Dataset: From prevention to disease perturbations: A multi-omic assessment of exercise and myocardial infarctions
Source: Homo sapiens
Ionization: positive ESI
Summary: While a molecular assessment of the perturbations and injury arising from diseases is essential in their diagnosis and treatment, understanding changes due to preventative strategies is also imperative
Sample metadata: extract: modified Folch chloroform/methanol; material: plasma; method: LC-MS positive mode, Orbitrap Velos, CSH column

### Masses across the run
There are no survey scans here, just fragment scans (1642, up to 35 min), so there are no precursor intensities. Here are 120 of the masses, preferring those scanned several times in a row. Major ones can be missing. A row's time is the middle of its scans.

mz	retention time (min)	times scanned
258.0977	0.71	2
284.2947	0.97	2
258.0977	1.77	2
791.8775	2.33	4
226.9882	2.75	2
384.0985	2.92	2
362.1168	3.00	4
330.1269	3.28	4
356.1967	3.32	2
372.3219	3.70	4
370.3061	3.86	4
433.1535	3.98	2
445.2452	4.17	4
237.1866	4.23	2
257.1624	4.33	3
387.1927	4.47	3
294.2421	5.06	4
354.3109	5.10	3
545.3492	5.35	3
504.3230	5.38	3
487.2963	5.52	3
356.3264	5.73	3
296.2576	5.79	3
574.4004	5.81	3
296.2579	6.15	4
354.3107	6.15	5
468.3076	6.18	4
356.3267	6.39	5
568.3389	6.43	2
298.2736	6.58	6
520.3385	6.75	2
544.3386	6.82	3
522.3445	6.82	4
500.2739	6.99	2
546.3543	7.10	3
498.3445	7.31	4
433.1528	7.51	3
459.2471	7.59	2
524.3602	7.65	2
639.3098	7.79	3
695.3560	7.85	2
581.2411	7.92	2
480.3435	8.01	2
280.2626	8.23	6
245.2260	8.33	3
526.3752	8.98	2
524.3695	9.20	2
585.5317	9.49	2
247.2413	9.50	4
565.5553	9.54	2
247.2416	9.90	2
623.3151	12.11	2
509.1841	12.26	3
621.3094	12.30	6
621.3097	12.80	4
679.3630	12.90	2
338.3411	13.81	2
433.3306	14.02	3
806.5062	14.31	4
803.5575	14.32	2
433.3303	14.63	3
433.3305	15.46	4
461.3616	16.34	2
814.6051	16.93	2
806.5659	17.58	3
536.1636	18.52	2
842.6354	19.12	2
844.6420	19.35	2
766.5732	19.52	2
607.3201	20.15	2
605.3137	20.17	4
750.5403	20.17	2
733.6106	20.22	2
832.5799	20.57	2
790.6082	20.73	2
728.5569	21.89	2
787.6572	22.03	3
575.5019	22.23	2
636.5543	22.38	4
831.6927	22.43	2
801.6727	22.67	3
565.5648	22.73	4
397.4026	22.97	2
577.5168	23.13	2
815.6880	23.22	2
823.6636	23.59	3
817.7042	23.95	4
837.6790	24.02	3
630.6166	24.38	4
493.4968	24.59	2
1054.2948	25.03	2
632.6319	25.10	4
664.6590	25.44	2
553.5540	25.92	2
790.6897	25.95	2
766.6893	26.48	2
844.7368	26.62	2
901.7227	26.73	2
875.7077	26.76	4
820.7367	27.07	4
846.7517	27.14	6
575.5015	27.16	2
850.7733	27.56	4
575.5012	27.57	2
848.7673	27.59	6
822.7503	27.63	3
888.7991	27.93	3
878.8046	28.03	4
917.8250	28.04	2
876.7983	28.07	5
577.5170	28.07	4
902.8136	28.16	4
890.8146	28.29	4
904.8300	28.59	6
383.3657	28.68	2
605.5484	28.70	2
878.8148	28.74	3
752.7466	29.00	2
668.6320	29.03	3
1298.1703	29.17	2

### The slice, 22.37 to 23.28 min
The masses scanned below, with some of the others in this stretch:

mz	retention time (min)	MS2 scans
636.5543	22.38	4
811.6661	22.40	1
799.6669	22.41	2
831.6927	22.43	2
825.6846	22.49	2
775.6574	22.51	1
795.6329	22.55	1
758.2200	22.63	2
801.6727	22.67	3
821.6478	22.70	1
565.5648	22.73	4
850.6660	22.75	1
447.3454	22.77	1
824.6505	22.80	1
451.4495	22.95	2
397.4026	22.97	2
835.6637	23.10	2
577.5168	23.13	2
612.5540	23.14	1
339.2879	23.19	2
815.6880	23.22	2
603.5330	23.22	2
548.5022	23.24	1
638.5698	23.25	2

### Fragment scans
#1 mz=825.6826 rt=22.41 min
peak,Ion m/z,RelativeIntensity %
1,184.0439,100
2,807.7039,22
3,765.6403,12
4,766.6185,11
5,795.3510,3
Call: Likely the lipid SM 43:3;O2 (C48H93N2O6P, [M+H]+). A better scan would help confirm this. Confidence 0.78.
Fragment ions:
  765.6403: C46H88NO5P+•

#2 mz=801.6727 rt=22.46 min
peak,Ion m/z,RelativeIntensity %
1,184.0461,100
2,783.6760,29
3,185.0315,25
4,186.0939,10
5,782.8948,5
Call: Tentative composition C46H92N2O6P+. The selected precursor is its M+2 isotope peak.

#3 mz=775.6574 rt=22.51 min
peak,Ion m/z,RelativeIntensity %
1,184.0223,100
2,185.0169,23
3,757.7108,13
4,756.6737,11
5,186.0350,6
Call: Tentative composition C44H90N2O6P+. The selected precursor is its M+2 isotope peak.

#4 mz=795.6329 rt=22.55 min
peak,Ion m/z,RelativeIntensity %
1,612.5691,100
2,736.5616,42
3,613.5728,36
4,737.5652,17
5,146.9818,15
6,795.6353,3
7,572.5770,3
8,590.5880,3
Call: C44H89N2NaO6P+; most likely C44H89N2O6P as [M+Na]+. No structure assigned. Confidence 0.78. Class: Sphingolipids.
Fragment ions:
  146.9818: C2H5NaO4P+
  736.5616: C41H80NNaO6P+ (loss of C3H9N)
  795.6353: precursor

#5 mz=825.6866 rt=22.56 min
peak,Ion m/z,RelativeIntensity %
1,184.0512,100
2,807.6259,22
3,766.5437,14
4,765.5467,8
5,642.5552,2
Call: Likely the lipid SM 43:3;O2 (C48H93N2O6P, [M+H]+). A better scan would help confirm this. Confidence 0.73.

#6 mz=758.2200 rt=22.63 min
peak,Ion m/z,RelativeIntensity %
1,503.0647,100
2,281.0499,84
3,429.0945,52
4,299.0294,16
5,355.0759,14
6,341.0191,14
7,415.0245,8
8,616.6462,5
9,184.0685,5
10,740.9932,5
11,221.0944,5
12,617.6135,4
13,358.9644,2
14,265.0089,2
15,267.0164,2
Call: Reads as siloxane background ion. A better scan would help confirm this. Confidence 0.93.

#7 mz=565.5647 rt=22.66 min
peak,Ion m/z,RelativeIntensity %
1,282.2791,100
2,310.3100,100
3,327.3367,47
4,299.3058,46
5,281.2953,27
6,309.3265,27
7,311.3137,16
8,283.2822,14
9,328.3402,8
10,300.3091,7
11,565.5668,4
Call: [M+H]+ of C36H72N2O2; probably N-[2-(hexadecanoylamino)ethyl]octadecanamide, CCCCCCCCCCCCCCCCCC(=O)NCCNC(=O)CCCCCCCCCCCCCCC or a near isomer. Confidence 0.73. Class: Fatty Acyls.
Fragment ions:
  281.2953: C18H37N2+
  282.2791: C18H36NO+
  299.3058: C18H39N2O+
  309.3265: C20H41N2+
  310.3100: C20H40NO+
  327.3367: C20H43N2O+
  565.5668: precursor

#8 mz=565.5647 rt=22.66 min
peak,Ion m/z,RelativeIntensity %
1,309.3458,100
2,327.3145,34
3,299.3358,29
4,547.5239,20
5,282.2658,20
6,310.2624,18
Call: The ion is C36H73N2O2+. A better scan would help confirm this. Some main peaks are unassigned, so the spectrum may be mixed.

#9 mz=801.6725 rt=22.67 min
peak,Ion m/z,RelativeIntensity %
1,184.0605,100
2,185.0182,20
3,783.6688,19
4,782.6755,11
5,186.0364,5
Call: Tentative composition C46H92N2O6P+. The selected precursor is its M+2 isotope peak.

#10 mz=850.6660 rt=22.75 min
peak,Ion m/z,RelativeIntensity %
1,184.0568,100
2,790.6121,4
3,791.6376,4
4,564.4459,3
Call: The ion is C50H93NO7P+. A better scan would help confirm this.

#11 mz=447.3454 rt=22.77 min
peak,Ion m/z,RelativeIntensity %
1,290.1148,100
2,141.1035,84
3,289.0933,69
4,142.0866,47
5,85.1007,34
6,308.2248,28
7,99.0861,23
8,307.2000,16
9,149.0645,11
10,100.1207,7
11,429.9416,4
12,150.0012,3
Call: Small ions: 142.0866 C7H12NO2+, 85.1007 C6H13+.

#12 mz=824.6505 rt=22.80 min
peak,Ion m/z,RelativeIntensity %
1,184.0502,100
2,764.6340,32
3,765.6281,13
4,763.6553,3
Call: C48H91NO7P+; most likely C48H90NO7P as [M+H]+. No structure assigned. A better scan would help confirm this. Confidence 0.79.
Fragment ions:
  764.6340: C46H87NO5P+ (loss of C2H4O2)

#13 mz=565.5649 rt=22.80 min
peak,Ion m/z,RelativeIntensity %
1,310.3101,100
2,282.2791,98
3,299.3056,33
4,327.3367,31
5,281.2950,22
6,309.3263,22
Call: [M+H]+ of C36H72N2O2; probably N-[2-(hexadecanoylamino)ethyl]octadecanamide, CCCCCCCCCCCCCCCCCC(=O)NCCNC(=O)CCCCCCCCCCCCCCC or a near isomer. Confidence 0.73. Class: Fatty Acyls.
Fragment ions:
  281.2950: C18H37N2+
  282.2791: C18H36NO+
  299.3056: C18H39N2O+
  309.3263: C20H41N2+
  310.3101: C20H40NO+
  327.3367: C20H43N2O+

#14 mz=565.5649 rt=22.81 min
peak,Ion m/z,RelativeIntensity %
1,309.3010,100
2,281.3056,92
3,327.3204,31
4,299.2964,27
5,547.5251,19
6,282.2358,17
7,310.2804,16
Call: The ion is C36H73N2O2+. A better scan would help confirm this.

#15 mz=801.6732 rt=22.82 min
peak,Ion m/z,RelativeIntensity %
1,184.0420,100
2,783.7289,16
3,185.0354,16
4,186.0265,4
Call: Tentative composition C46H92N2O6P+. The selected precursor is its M+2 isotope peak.

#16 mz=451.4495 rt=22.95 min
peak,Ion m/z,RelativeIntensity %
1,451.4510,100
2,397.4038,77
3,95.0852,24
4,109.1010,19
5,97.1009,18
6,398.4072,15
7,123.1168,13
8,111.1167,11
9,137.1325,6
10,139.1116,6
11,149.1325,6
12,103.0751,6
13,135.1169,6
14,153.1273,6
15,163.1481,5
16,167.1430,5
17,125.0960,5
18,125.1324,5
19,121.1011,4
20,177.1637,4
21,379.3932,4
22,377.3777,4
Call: Tentative composition C30H59O2+. This ion alone may not settle the call. Confidence 0.64.
Fragment ions:
  95.0852: C7H11+
  97.1009: C7H13+
  103.0751: C5H11O2+
  109.1010: C8H13+
  111.1167: C8H15+
  121.1011: C9H13+
  123.1168: C9H15+
  125.0960: C8H13O+
  125.1324: C9H17+
  135.1169: C10H15+
  137.1325: C10H17+
  139.1116: C9H15O+
  149.1325: C11H17+
  153.1273: C10H17O+
  163.1481: C12H19+
  167.1430: C11H19O+
  177.1637: C13H21+
  377.3777: C26H49O+ (loss of C4H10O)
  379.3932: C26H51O+ (loss of C4H8O)
  397.4038: C26H53O2+ (loss of C4H6)
  451.4510: precursor

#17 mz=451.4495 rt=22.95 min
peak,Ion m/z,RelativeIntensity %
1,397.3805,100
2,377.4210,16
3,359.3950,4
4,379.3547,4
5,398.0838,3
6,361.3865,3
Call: Tentative composition C30H59O2+. This ion alone may not settle the call. Some main peaks are unassigned, so the spectrum may be mixed.

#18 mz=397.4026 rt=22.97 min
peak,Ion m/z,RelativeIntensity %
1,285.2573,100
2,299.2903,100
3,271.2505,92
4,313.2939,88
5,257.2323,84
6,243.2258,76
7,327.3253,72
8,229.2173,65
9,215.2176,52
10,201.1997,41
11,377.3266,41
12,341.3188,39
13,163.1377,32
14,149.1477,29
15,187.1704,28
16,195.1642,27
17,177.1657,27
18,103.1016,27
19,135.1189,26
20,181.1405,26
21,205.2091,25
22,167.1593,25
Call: Tentative composition C26H53O2+. Some main peaks are unassigned, so the spectrum may be mixed.

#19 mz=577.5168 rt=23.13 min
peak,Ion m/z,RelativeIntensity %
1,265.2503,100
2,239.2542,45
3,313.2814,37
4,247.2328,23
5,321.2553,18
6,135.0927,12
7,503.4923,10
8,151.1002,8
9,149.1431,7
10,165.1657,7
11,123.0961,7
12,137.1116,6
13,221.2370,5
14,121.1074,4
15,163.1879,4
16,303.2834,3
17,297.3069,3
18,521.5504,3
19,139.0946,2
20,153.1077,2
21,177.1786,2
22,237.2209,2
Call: Tentative composition C37H69O4+. A better scan would help confirm this.

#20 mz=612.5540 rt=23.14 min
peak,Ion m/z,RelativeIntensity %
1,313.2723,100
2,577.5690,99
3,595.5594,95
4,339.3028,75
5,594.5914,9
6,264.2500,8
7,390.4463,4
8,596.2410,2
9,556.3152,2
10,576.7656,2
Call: Tentative composition C37H74NO5+. A better scan would help confirm this.

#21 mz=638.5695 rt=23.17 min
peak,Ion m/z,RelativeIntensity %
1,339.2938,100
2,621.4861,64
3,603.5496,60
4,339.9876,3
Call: Tentative composition C39H76NO5+. Some main peaks are unassigned, so the spectrum may be mixed.

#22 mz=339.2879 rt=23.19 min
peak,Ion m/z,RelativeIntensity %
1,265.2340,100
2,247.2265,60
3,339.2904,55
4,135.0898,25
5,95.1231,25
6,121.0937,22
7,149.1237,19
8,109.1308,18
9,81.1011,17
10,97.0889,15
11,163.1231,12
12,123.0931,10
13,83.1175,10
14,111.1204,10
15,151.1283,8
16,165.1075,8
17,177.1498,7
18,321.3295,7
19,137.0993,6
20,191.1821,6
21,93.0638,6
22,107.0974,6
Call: The ion is C21H39O3+. A better scan would help confirm this. Some main peaks are unassigned, so the spectrum may be mixed.

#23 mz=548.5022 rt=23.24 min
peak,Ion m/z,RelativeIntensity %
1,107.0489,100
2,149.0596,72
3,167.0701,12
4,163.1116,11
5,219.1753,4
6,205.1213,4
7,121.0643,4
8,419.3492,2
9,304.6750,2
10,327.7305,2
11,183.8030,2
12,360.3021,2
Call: [M+NH4]+ of C35H62O3; probably Irganox 1076, CCCCCCCCCCCCCCCCCCOC(=O)CCc1cc(C(C)(C)C)c(O)c(C(C)(C)C)c1 or a near isomer. Confidence 0.82. Class: Fatty Acyls.
Fragment ions:
  107.0489: C7H7O+
  149.0596: C9H9O2+
  163.1116: C11H15O+
  167.0701: C9H11O3+
  205.1213: C13H17O2+

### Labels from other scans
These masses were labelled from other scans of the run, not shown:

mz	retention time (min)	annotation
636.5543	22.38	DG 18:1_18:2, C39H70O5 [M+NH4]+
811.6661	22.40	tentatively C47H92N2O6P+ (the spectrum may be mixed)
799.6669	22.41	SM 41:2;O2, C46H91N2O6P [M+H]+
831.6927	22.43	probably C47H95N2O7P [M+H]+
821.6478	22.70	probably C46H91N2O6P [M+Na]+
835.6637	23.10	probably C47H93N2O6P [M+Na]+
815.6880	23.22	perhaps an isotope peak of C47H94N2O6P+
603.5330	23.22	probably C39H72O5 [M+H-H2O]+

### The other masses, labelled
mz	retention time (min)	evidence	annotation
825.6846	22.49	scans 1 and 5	likely SM 43:3;O2, C48H93N2O6P [M+H]+
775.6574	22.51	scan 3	perhaps an isotope peak of C44H90N2O6P+
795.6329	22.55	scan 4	probably C44H89N2O6P [M+Na]+
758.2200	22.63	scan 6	probably a siloxane background ion
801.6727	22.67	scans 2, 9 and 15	perhaps an isotope peak of C46H92N2O6P+
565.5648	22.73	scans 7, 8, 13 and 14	likely N-[2-(hexadecanoylamino)ethyl]octadecanamide or an isomer, C36H72N2O2 [M+H]+, usually a lab contaminant
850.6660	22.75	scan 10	probably C50H93NO7P+
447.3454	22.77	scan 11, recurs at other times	not assigned (perhaps background, or a peak's tail)
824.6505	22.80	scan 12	probably C48H90NO7P [M+H]+
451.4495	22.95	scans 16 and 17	tentatively C30H59O2+
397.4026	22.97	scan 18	tentatively C26H53O2+ (the spectrum may be mixed)
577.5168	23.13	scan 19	tentatively C37H69O4+
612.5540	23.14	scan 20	tentatively C37H74NO5+
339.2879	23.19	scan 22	probably C21H39O3+ (the spectrum may be mixed)
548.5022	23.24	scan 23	likely Irganox 1076 or an isomer, C35H62O3 [M+NH4]+, usually a lab contaminant
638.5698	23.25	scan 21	tentatively C39H76NO5+ (the spectrum may be mixed)